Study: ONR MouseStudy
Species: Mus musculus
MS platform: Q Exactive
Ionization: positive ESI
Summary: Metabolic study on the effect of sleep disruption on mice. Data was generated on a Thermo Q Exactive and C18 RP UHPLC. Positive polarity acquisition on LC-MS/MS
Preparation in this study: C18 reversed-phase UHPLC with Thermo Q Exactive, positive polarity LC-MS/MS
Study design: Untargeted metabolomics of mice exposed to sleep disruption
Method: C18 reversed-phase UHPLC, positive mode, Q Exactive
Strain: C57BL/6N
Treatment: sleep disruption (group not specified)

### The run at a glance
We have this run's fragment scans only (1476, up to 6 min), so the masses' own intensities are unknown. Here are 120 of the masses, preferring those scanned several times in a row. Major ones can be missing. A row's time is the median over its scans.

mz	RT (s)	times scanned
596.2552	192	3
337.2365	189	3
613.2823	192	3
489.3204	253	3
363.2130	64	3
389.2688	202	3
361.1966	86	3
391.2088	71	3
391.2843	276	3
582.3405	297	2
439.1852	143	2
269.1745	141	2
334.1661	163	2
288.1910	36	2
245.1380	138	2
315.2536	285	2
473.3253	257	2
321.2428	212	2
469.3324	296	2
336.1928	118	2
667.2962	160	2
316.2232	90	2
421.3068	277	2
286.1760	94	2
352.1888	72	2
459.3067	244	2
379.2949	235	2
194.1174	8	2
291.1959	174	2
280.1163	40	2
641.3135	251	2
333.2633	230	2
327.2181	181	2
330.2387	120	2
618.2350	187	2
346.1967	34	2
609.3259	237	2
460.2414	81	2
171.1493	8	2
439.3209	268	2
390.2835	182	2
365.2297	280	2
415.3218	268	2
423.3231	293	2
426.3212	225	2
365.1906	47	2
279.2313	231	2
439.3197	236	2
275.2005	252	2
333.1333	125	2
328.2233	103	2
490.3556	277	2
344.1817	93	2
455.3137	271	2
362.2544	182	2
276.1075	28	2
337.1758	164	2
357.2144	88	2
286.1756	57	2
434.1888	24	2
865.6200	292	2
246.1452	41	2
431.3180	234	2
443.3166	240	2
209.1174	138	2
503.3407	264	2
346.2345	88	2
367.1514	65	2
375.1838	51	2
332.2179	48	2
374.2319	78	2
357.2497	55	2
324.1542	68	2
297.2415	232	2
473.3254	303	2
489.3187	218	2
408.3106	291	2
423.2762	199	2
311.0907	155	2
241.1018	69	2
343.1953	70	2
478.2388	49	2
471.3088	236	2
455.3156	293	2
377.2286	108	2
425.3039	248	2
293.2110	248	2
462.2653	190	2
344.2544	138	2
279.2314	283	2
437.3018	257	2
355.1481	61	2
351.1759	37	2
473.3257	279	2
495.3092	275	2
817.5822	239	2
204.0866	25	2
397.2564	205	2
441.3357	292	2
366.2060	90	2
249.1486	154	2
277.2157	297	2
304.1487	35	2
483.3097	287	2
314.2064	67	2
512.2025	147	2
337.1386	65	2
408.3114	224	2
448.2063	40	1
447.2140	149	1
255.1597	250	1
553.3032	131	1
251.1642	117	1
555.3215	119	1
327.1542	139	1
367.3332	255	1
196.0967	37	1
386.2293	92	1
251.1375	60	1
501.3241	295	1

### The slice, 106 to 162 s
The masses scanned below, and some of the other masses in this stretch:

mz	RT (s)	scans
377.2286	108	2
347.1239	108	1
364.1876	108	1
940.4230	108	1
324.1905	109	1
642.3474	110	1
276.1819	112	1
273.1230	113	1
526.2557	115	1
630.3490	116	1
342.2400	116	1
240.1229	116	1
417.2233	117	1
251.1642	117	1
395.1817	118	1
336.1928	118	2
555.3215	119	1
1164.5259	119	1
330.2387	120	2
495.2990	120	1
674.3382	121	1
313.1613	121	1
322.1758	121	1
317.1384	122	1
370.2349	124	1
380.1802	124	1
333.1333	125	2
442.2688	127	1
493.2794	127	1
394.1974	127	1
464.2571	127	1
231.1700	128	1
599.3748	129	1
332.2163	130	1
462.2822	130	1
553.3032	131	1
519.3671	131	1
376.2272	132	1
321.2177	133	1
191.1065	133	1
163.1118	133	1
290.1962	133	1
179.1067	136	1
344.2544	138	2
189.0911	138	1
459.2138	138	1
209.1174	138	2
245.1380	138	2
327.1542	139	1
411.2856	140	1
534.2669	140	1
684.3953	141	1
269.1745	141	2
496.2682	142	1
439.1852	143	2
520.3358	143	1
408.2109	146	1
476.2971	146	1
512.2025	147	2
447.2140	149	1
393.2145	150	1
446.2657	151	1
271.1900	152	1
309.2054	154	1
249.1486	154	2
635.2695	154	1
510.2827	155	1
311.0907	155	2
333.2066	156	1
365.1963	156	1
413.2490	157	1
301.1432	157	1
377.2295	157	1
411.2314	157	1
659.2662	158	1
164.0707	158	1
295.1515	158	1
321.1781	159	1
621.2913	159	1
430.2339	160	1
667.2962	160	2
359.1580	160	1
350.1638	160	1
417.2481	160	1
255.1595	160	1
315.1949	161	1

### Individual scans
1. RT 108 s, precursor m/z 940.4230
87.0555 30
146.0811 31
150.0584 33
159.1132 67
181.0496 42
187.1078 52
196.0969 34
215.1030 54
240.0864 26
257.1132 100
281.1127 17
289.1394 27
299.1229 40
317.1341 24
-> By mass alone: 146.0811 C6H12NO3+, 87.0555 C3H7N2O+.

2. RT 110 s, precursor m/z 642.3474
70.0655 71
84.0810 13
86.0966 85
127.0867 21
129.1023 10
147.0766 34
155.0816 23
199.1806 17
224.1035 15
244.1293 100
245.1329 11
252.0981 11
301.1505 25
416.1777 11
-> Ion C28H48N7O10+, likely [M+H]+ of C28H47N7O10; structure open. Estimated probability 1.00. Likely class: Polypeptides.
Peaks: 70.0655 C4H8N+ | 84.0810 C5H10N+ | 86.0966 C5H12N+ | 127.0867 C6H11N2O+ | 147.0766 C5H11N2O3+ | 155.0816 C7H11N2O2+ | 199.1806 C11H23N2O+ | 224.1035 C10H14N3O3+ | 416.1777 C16H26N5O8+

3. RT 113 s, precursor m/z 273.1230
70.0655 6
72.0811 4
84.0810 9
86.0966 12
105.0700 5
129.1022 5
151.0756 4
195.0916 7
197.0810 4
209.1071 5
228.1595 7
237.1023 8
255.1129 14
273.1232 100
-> Ion C15H17N2O3+, likely [M+H]+ of C15H16N2O3; structure open. Estimated probability 0.91.
Peaks: 70.0655 C4H8N+ | 72.0811 C4H10N+ | 84.0810 C5H10N+ | 86.0966 C5H12N+ | 105.0700 C8H9+ | 151.0756 C9H11O2+ | 195.0916 C13H11N2+ (C2H6O3 lost) | 209.1071 C14H13N2+ (CH2O2 + H2O lost) | 237.1023 C15H13N2O+ (2 H2O lost) | 255.1129 C15H15N2O2+ (H2O lost) | 273.1232 precursor
Chance of each structure for C15H16N2O3 [M+H]+: 4-(9H-Pyrido[3,4-b]indol-1-yl)-1,2,4-butanetriol, OCC(O)CC(O)c1nccc2c1[nH]c1ccccc12: 13% | OCC(O)C(O)Cc1nccc2c1[nH]c1ccccc12 (in silico): 5% | none of these: 82%

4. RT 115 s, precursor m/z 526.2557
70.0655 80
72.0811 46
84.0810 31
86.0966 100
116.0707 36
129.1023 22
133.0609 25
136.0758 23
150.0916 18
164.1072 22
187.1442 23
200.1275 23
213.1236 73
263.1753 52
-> By mass alone: 164.1072 C10H14NO+, 150.0916 C9H12NO+, 116.0707 C5H10NO2+, 86.0966 C5H12N+, 84.0810 C5H10N+, 72.0811 C4H10N+, 70.0655 C4H8N+.

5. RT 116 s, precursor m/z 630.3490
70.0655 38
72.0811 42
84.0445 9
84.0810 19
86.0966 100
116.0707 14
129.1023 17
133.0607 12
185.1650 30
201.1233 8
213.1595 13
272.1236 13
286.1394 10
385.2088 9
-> By mass alone: 116.0707 C5H10NO2+, 86.0966 C5H12N+, 84.0810 C5H10N+, 84.0445 C4H6NO+, 72.0811 C4H10N+, 70.0655 C4H8N+.

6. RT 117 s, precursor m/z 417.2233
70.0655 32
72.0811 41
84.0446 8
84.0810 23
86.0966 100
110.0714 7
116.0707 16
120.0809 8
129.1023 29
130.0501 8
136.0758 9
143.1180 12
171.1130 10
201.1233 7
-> By mass alone: 143.1180 C7H15N2O+, 136.0758 C8H10NO+, 130.0501 C5H8NO3+, 120.0809 C8H10N+, 116.0707 C5H10NO2+, 86.0966 C5H12N+, 84.0810 C5H10N+, 84.0446 C4H6NO+, 72.0811 C4H10N+, 70.0655 C4H8N+. Ranked ion formulas (unconfirmed): C19H33N2O8+, score 0.35.

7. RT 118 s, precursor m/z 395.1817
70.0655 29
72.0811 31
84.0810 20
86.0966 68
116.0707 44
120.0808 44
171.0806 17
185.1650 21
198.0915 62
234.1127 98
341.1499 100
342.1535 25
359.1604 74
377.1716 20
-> Composition C19H27N2O7+; not identified further. Estimated probability 0.92.
Peaks: 70.0655 C4H8N+ | 72.0811 C4H10N+ | 84.0810 C5H10N+ | 86.0966 C5H12N+ | 116.0707 C5H10NO2+ | 120.0808 C8H10N+ | 171.0806 C12H11O+ | 185.1650 C10H21N2O+ | 198.0915 C13H12NO+ | 234.1127 C13H16NO3+ | 341.1499 C19H21N2O4+ (3 H2O lost) | 359.1604 C19H23N2O5+ (2 H2O lost) | 377.1716 C19H25N2O6+ (H2O lost)

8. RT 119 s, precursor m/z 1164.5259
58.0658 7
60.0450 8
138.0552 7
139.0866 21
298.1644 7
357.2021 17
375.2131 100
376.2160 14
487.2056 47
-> By mass alone: 138.0552 C7H8NO2+, 60.0450 C2H6NO+, 58.0658 C3H8N+.

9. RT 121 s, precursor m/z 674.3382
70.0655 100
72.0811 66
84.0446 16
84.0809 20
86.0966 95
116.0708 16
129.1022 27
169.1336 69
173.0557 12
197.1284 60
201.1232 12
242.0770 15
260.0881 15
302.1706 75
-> By mass alone: 173.0557 C6H9N2O4+, 116.0708 C5H10NO2+, 86.0966 C5H12N+, 84.0809 C5H10N+, 84.0446 C4H6NO+, 72.0811 C4H10N+, 70.0655 C4H8N+.

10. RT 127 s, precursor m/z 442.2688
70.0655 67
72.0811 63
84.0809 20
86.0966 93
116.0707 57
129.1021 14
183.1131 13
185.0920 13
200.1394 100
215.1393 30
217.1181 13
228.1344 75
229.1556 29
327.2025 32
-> Ion C20H36N5O6+, likely [M+H]+ of C20H35N5O6; structure open. Estimated probability 0.90. Likely class: Carboxylic acids and derivatives.
Peaks: 70.0655 C4H8N+ | 72.0811 C4H10N+ | 84.0809 C5H10N+ | 86.0966 C5H12N+ | 116.0707 C5H10NO2+ | 183.1131 C9H15N2O2+ | 185.0920 C8H13N2O3+ | 200.1394 C9H18N3O2+ | 215.1393 C10H19N2O3+ | 217.1181 C9H17N2O4+ | 228.1344 C10H18N3O3+ | 229.1556 C11H21N2O3+ | 327.2025 C15H27N4O4+
Chance of each structure for C20H35N5O6 [M+H]+: CCC(C)C(NC(=O)C(N)CC(N)=O)C(=O)NC(C(=O)N1CCCC1C(=O)O)C(C)C (in silico): 10% | CC(C)CC(NC(=O)C(N)CC(N)=O)C(=O)NC(C(=O)N1CCCC1C(=O)O)C(C)C (in silico): 3% | none of these: 87%

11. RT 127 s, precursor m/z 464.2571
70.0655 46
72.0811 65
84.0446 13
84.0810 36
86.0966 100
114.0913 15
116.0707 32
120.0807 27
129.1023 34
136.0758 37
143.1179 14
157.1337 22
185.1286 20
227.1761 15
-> By mass alone: 157.1337 C8H17N2O+, 120.0807 C8H10N+, 116.0707 C5H10NO2+, 86.0966 C5H12N+, 84.0810 C5H10N+, 84.0446 C4H6NO+, 72.0811 C4H10N+, 70.0655 C4H8N+. Ranked ion formulas (unconfirmed): C24H38N3O4S+, score 0.24.

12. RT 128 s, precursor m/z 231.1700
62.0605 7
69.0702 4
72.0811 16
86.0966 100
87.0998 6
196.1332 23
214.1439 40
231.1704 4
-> Composition C11H23N2O3+; not identified further. Estimated probability 1.00. Likely class: Carboxylic acids and derivatives.
Peaks: 62.0605 C2H8NO+ | 69.0702 C5H9+ | 72.0811 C4H10N+ | 86.0966 C5H12N+ | 196.1332 C11H18NO2+ (H2O + NH3 lost) | 214.1439 C11H20NO3+ (NH3 lost) | 231.1704 precursor

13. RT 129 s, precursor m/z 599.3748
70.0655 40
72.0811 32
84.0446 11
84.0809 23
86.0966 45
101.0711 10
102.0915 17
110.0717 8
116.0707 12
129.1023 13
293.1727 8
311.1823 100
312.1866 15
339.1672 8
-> By mass alone: 116.0707 C5H10NO2+, 102.0915 C5H12NO+, 101.0711 C4H9N2O+, 86.0966 C5H12N+, 84.0809 C5H10N+, 84.0446 C4H6NO+, 72.0811 C4H10N+, 70.0655 C4H8N+.

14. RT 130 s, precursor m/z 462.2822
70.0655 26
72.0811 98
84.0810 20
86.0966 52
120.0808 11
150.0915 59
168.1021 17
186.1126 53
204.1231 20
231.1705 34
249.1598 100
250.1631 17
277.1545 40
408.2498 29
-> Mass differences fit 3 H2O to 408.2498. By mass alone: 150.0915 C9H12NO+, 120.0808 C8H10N+, 86.0966 C5H12N+, 84.0810 C5H10N+, 72.0811 C4H10N+, 70.0655 C4H8N+.

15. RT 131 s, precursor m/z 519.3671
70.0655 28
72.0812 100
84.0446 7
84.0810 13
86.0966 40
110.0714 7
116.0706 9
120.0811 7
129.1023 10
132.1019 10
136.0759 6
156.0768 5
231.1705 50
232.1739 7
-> By mass alone: 136.0759 C8H10NO+, 120.0811 C8H10N+, 116.0706 C5H10NO2+, 86.0966 C5H12N+, 84.0810 C5H10N+, 84.0446 C4H6NO+, 72.0812 C4H10N+, 70.0655 C4H8N+.

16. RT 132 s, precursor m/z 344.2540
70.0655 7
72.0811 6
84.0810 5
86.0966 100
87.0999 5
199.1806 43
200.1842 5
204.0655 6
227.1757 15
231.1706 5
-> Ion C17H34N3O4+, likely [M+H]+ of C17H33N3O4; structure open. Estimated probability 0.97.
Peaks: 70.0655 C4H8N+ | 72.0811 C4H10N+ | 84.0810 C5H10N+ | 86.0966 C5H12N+ | 199.1806 C11H23N2O+ | 227.1757 C12H23N2O2+ | 231.1706 C11H23N2O3+
Chance of each structure for C17H33N3O4 [M+H]+: Leu-Leu-Val, CC(C)CC(N)C(=O)NC(CC(C)C)C(=O)NC(C(=O)O)C(C)C: 5% | Ile-Leu-Val, CCC(C)C(N)C(=O)NC(CC(C)C)C(=O)NC(C(=O)O)C(C)C: 3% | Leu-Ile-Val, CCC(C)C(NC(=O)C(N)CC(C)C)C(=O)NC(C(=O)O)C(C)C: 3% | none of these: 89%

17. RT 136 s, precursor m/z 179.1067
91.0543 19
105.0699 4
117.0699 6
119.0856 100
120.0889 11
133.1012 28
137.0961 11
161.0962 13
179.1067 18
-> Composition C11H15O2+; not identified further. Estimated probability 1.00.
Peaks: 91.0543 C7H7+ (C4H8O2 lost) | 105.0699 C8H9+ (C3H6O2 lost) | 117.0699 C9H9+ (C2H6O2 lost) | 119.0856 C9H11+ (C2H4O2 lost) | 137.0961 C9H13O+ (C2H2O lost) | 161.0962 C11H13O+ (H2O lost) | 179.1067 precursor

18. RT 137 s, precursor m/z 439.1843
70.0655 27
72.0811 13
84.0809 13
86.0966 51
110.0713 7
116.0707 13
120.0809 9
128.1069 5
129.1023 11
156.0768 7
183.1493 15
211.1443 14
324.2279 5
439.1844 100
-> Ion C22H28N2NaO6+, likely [M+Na]+ of C22H28N2O6; structure open. This ion alone may not settle the call. Estimated probability 0.93.
Peaks: 70.0655 C4H8N+ | 72.0811 C4H10N+ | 84.0809 C5H10N+ | 86.0966 C5H12N+ | 116.0707 C5H10NO2+ | 120.0809 C8H10N+ | 128.1069 C7H14NO+ | 183.1493 C10H19N2O+ | 211.1443 C11H19N2O2+ | 439.1844 precursor

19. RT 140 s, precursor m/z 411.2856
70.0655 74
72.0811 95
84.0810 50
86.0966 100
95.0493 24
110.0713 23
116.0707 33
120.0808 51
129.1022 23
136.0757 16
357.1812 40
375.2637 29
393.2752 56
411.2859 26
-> Best ion formula, uncertain: C22H39N2O5+. Estimated probability 0.50.
Peaks: 70.0655 C4H8N+ | 72.0811 C4H10N+ | 84.0810 C5H10N+ | 86.0966 C5H12N+ | 95.0493 C6H7O+ | 116.0707 C5H10NO2+ | 120.0808 C8H10N+ | 136.0757 C8H10NO+ | 375.2637 C22H35N2O3+ (2 H2O lost) | 393.2752 C22H37N2O4+ (H2O lost) | 411.2859 precursor

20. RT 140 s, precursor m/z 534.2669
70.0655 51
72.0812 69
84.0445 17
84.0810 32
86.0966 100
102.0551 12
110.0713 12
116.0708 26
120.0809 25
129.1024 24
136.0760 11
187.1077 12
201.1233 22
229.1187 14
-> By mass alone: 136.0760 C8H10NO+, 120.0809 C8H10N+, 116.0708 C5H10NO2+, 110.0713 C5H8N3+, 102.0551 C4H8NO2+, 86.0966 C5H12N+, 84.0810 C5H10N+, 84.0445 C4H6NO+, 72.0812 C4H10N+, 70.0655 C4H8N+. Ranked ion formulas (unconfirmed): C23H40N3O11+, score 0.20.

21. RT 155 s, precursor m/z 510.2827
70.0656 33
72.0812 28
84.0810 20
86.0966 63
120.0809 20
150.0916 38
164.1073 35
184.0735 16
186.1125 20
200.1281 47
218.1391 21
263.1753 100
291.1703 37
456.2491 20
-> By mass alone: 164.1073 C10H14NO+, 150.0916 C9H12NO+, 120.0809 C8H10N+, 86.0966 C5H12N+, 84.0810 C5H10N+, 72.0812 C4H10N+, 70.0656 C4H8N+.

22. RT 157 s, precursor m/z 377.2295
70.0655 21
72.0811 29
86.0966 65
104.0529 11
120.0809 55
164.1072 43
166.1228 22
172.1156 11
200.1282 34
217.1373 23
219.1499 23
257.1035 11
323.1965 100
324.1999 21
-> Best ion formula, uncertain: C17H33N2O7+. This scan alone may not settle the call. Estimated probability 0.73.
Peaks: 70.0655 C4H8N+ | 72.0811 C4H10N+ | 86.0966 C5H12N+ | 120.0809 C8H10N+ | 164.1072 C10H14NO+ | 166.1228 C10H16NO+ | 200.1282 C10H18NO3+ | 323.1965 C17H27N2O4+ (3 H2O lost)

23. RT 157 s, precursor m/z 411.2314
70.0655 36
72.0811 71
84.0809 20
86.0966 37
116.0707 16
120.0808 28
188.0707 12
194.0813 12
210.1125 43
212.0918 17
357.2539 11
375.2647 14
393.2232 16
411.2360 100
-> By mass alone: 120.0808 C8H10N+, 116.0707 C5H10NO2+, 86.0966 C5H12N+, 84.0809 C5H10N+, 72.0811 C4H10N+, 70.0655 C4H8N+. Ranked ion formulas (unconfirmed): C21H35N2O4S+, score 0.46; C17H35N2O9+, score 0.16.

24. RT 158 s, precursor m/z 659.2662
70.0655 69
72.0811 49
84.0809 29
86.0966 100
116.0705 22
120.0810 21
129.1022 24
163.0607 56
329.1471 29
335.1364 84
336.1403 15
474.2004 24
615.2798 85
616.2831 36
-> By mass alone: 120.0810 C8H10N+, 116.0705 C5H10NO2+, 86.0966 C5H12N+, 84.0809 C5H10N+, 72.0811 C4H10N+, 70.0655 C4H8N+.

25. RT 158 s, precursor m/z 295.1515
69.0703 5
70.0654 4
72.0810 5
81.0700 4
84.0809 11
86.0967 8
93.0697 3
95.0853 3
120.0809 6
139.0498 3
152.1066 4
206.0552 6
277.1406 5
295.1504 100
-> Mass differences fit H2O to 277.1406. By mass alone: 120.0809 C8H10N+, 95.0853 C7H11+, 93.0697 C7H9+, 86.0967 C5H12N+, 84.0809 C5H10N+, 81.0700 C6H9+, 72.0810 C4H10N+, 70.0654 C4H8N+, 69.0703 C5H9+.

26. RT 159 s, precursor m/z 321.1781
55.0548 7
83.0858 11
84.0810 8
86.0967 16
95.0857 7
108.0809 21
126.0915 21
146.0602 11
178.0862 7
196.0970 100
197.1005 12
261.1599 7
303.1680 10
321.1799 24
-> By mass alone: 126.0915 C7H12NO+, 108.0809 C7H10N+, 95.0857 C7H11+, 86.0967 C5H12N+, 84.0810 C5H10N+, 83.0858 C6H11+, 55.0548 C4H7+. Ranked ion formulas (unconfirmed): C15H26N2NaO4+, score 0.11.

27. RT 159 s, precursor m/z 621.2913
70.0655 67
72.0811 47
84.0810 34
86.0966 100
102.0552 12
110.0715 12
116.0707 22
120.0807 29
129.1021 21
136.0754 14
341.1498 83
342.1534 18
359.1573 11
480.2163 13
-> Best ion formula, uncertain: C33H41N4O8+. This scan alone may not settle the call. Estimated probability 0.63.
Peaks: 70.0655 C4H8N+ | 72.0811 C4H10N+ | 84.0810 C5H10N+ | 86.0966 C5H12N+ | 102.0552 C4H8NO2+ | 110.0715 C5H8N3+ | 116.0707 C5H10NO2+ | 120.0807 C8H10N+ | 136.0754 C8H10NO+ | 341.1498 C19H21N2O4+ | 359.1573 C14H23N4O7+ | 480.2163 C31H30NO4+

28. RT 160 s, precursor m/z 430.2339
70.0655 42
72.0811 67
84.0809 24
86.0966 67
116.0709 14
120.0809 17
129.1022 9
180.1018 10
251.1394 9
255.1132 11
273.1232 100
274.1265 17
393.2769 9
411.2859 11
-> By mass alone: 120.0809 C8H10N+, 116.0709 C5H10NO2+, 86.0966 C5H12N+, 84.0809 C5H10N+, 72.0811 C4H10N+, 70.0655 C4H8N+. Ranked ion formulas (unconfirmed): C23H32N3O5+, score 0.36.

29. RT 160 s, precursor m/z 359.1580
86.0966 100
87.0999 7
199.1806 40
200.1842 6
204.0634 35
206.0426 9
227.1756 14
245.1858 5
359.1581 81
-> Ion C17H24N2NaO5+, likely [M+Na]+ of C17H24N2O5; structure open. Estimated probability 0.78.
Peaks: 86.0966 C5H12N+ | 204.0634 C9H11NNaO3+ | 206.0426 C8H9NNaO4+ | 359.1581 precursor

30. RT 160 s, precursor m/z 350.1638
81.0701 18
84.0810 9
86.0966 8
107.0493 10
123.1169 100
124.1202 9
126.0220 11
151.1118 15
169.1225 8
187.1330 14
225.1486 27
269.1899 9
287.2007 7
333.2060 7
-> By mass alone: 169.1225 C10H17O2+, 123.1169 C9H15+, 107.0493 C7H7O+, 86.0966 C5H12N+, 84.0810 C5H10N+, 81.0701 C6H9+. Ranked ion formulas (unconfirmed): C15H28NO6S+, score 0.11.

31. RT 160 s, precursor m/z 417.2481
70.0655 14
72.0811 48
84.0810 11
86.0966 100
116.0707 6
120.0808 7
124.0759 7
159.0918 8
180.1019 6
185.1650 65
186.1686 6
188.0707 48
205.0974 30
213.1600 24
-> Tentatively CCC(C)C(N)C(=O)NC(C(=O)NC(Cc1c[nH]c2ccccc12)C(=O)O)C(C)C or a related isomer (C22H32N4O4, [M+H]+). Estimated probability 0.53. Likely class: Polypeptides.
Peaks: 70.0655 C4H8N+ | 72.0811 C4H10N+ | 84.0810 C5H10N+ | 86.0966 C5H12N+ | 116.0707 C5H10NO2+ | 120.0808 C8H10N+ | 124.0759 C7H10NO+ | 159.0918 C10H11N2+ | 180.1019 C10H14NO2+ | 185.1650 C10H21N2O+ | 188.0707 C11H10NO2+ | 205.0974 C11H13N2O2+ | 213.1600 C11H21N2O2+
Chance of each structure for C22H32N4O4 [M+H]+: CCC(C)C(N)C(=O)NC(C(=O)NC(Cc1c[nH]c2ccccc12)C(=O)O)C(C)C: 15% | CCC(C)C(NC(=O)C(N)C(C)C)C(=O)NC(Cc1c[nH]c2ccccc12)C(=O)O: 8% | CC(C)CC(N)C(=O)NC(C(=O)NC(Cc1c[nH]c2ccccc12)C(=O)O)C(C)C: 8% | none of these: 69%

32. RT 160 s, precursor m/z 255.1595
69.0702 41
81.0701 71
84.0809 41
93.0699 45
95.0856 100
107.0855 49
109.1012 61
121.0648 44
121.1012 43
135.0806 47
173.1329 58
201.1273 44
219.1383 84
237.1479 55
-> Mass differences fit H2O to 237.1479, 2 H2O to 219.1383, 3 H2O to 201.1273, C6H10O4 to 109.1012. By mass alone: 135.0806 C9H11O+, 109.1012 C8H13+, 107.0855 C8H11+, 95.0856 C7H11+, 93.0699 C7H9+, 84.0809 C5H10N+, 81.0701 C6H9+, 69.0702 C5H9+.

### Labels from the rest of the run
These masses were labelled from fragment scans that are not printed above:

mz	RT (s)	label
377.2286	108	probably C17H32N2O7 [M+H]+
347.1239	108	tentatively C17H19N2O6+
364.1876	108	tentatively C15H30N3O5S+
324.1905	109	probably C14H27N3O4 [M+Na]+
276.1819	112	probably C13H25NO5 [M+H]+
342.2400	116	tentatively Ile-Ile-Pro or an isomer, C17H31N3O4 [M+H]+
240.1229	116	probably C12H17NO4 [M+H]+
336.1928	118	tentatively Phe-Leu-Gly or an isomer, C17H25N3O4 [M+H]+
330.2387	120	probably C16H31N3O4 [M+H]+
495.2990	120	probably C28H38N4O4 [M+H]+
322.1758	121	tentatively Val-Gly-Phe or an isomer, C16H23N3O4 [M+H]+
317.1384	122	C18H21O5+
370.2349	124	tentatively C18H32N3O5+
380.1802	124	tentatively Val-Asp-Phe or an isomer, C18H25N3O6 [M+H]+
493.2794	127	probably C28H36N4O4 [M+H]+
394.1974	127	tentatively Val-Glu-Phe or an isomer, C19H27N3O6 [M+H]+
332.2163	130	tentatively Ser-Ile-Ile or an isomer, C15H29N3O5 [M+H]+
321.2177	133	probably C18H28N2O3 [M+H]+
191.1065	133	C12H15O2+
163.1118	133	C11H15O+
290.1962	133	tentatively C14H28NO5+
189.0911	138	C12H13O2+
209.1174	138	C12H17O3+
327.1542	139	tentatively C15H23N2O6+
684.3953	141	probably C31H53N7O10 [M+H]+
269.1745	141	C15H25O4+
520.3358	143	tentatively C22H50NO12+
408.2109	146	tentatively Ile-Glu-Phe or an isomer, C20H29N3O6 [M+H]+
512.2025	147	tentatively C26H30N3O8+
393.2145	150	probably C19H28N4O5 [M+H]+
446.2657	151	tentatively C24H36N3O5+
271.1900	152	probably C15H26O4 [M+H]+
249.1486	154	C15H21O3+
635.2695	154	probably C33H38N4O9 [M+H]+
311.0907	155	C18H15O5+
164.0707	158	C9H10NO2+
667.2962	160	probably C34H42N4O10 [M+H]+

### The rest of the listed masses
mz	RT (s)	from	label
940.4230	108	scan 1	unlabelled
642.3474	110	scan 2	probably C28H47N7O10 [M+H]+
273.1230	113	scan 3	probably C15H16N2O3 [M+H]+
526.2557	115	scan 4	unlabelled
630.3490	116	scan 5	unlabelled
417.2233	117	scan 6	unlabelled
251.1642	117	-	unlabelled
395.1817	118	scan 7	C19H27N2O7+
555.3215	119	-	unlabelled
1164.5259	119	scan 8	unlabelled
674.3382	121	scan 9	unlabelled
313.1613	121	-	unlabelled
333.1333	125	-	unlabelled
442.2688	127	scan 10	probably C20H35N5O6 [M+H]+
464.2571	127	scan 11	unlabelled
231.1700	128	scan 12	C11H23N2O3+
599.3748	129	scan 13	unlabelled
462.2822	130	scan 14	unlabelled
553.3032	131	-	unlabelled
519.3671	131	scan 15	unlabelled
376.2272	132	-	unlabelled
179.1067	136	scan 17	C11H15O2+
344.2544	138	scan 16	probably C17H33N3O4 [M+H]+
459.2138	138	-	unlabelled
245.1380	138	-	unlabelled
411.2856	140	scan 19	tentatively C22H39N2O5+
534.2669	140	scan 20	unlabelled
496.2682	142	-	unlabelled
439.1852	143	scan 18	probably C22H28N2O6 [M+Na]+
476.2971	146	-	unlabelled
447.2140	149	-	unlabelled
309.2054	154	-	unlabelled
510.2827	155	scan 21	unlabelled
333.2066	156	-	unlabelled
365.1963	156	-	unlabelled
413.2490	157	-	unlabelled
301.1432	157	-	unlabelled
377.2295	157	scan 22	tentatively C17H33N2O7+
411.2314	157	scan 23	unlabelled
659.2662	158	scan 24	unlabelled
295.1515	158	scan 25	unlabelled
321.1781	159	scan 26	unlabelled
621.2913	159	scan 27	tentatively C33H41N4O8+
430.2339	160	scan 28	unlabelled
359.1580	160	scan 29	probably C17H24N2O5 [M+Na]+
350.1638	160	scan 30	unlabelled
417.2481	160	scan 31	tentatively CCC(C)C(N)C(=O)NC(C(=O)NC(Cc1c[nH]c2ccccc12)C(=O)O)C(C)C or an isomer, C22H32N4O4 [M+H]+
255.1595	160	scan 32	unlabelled
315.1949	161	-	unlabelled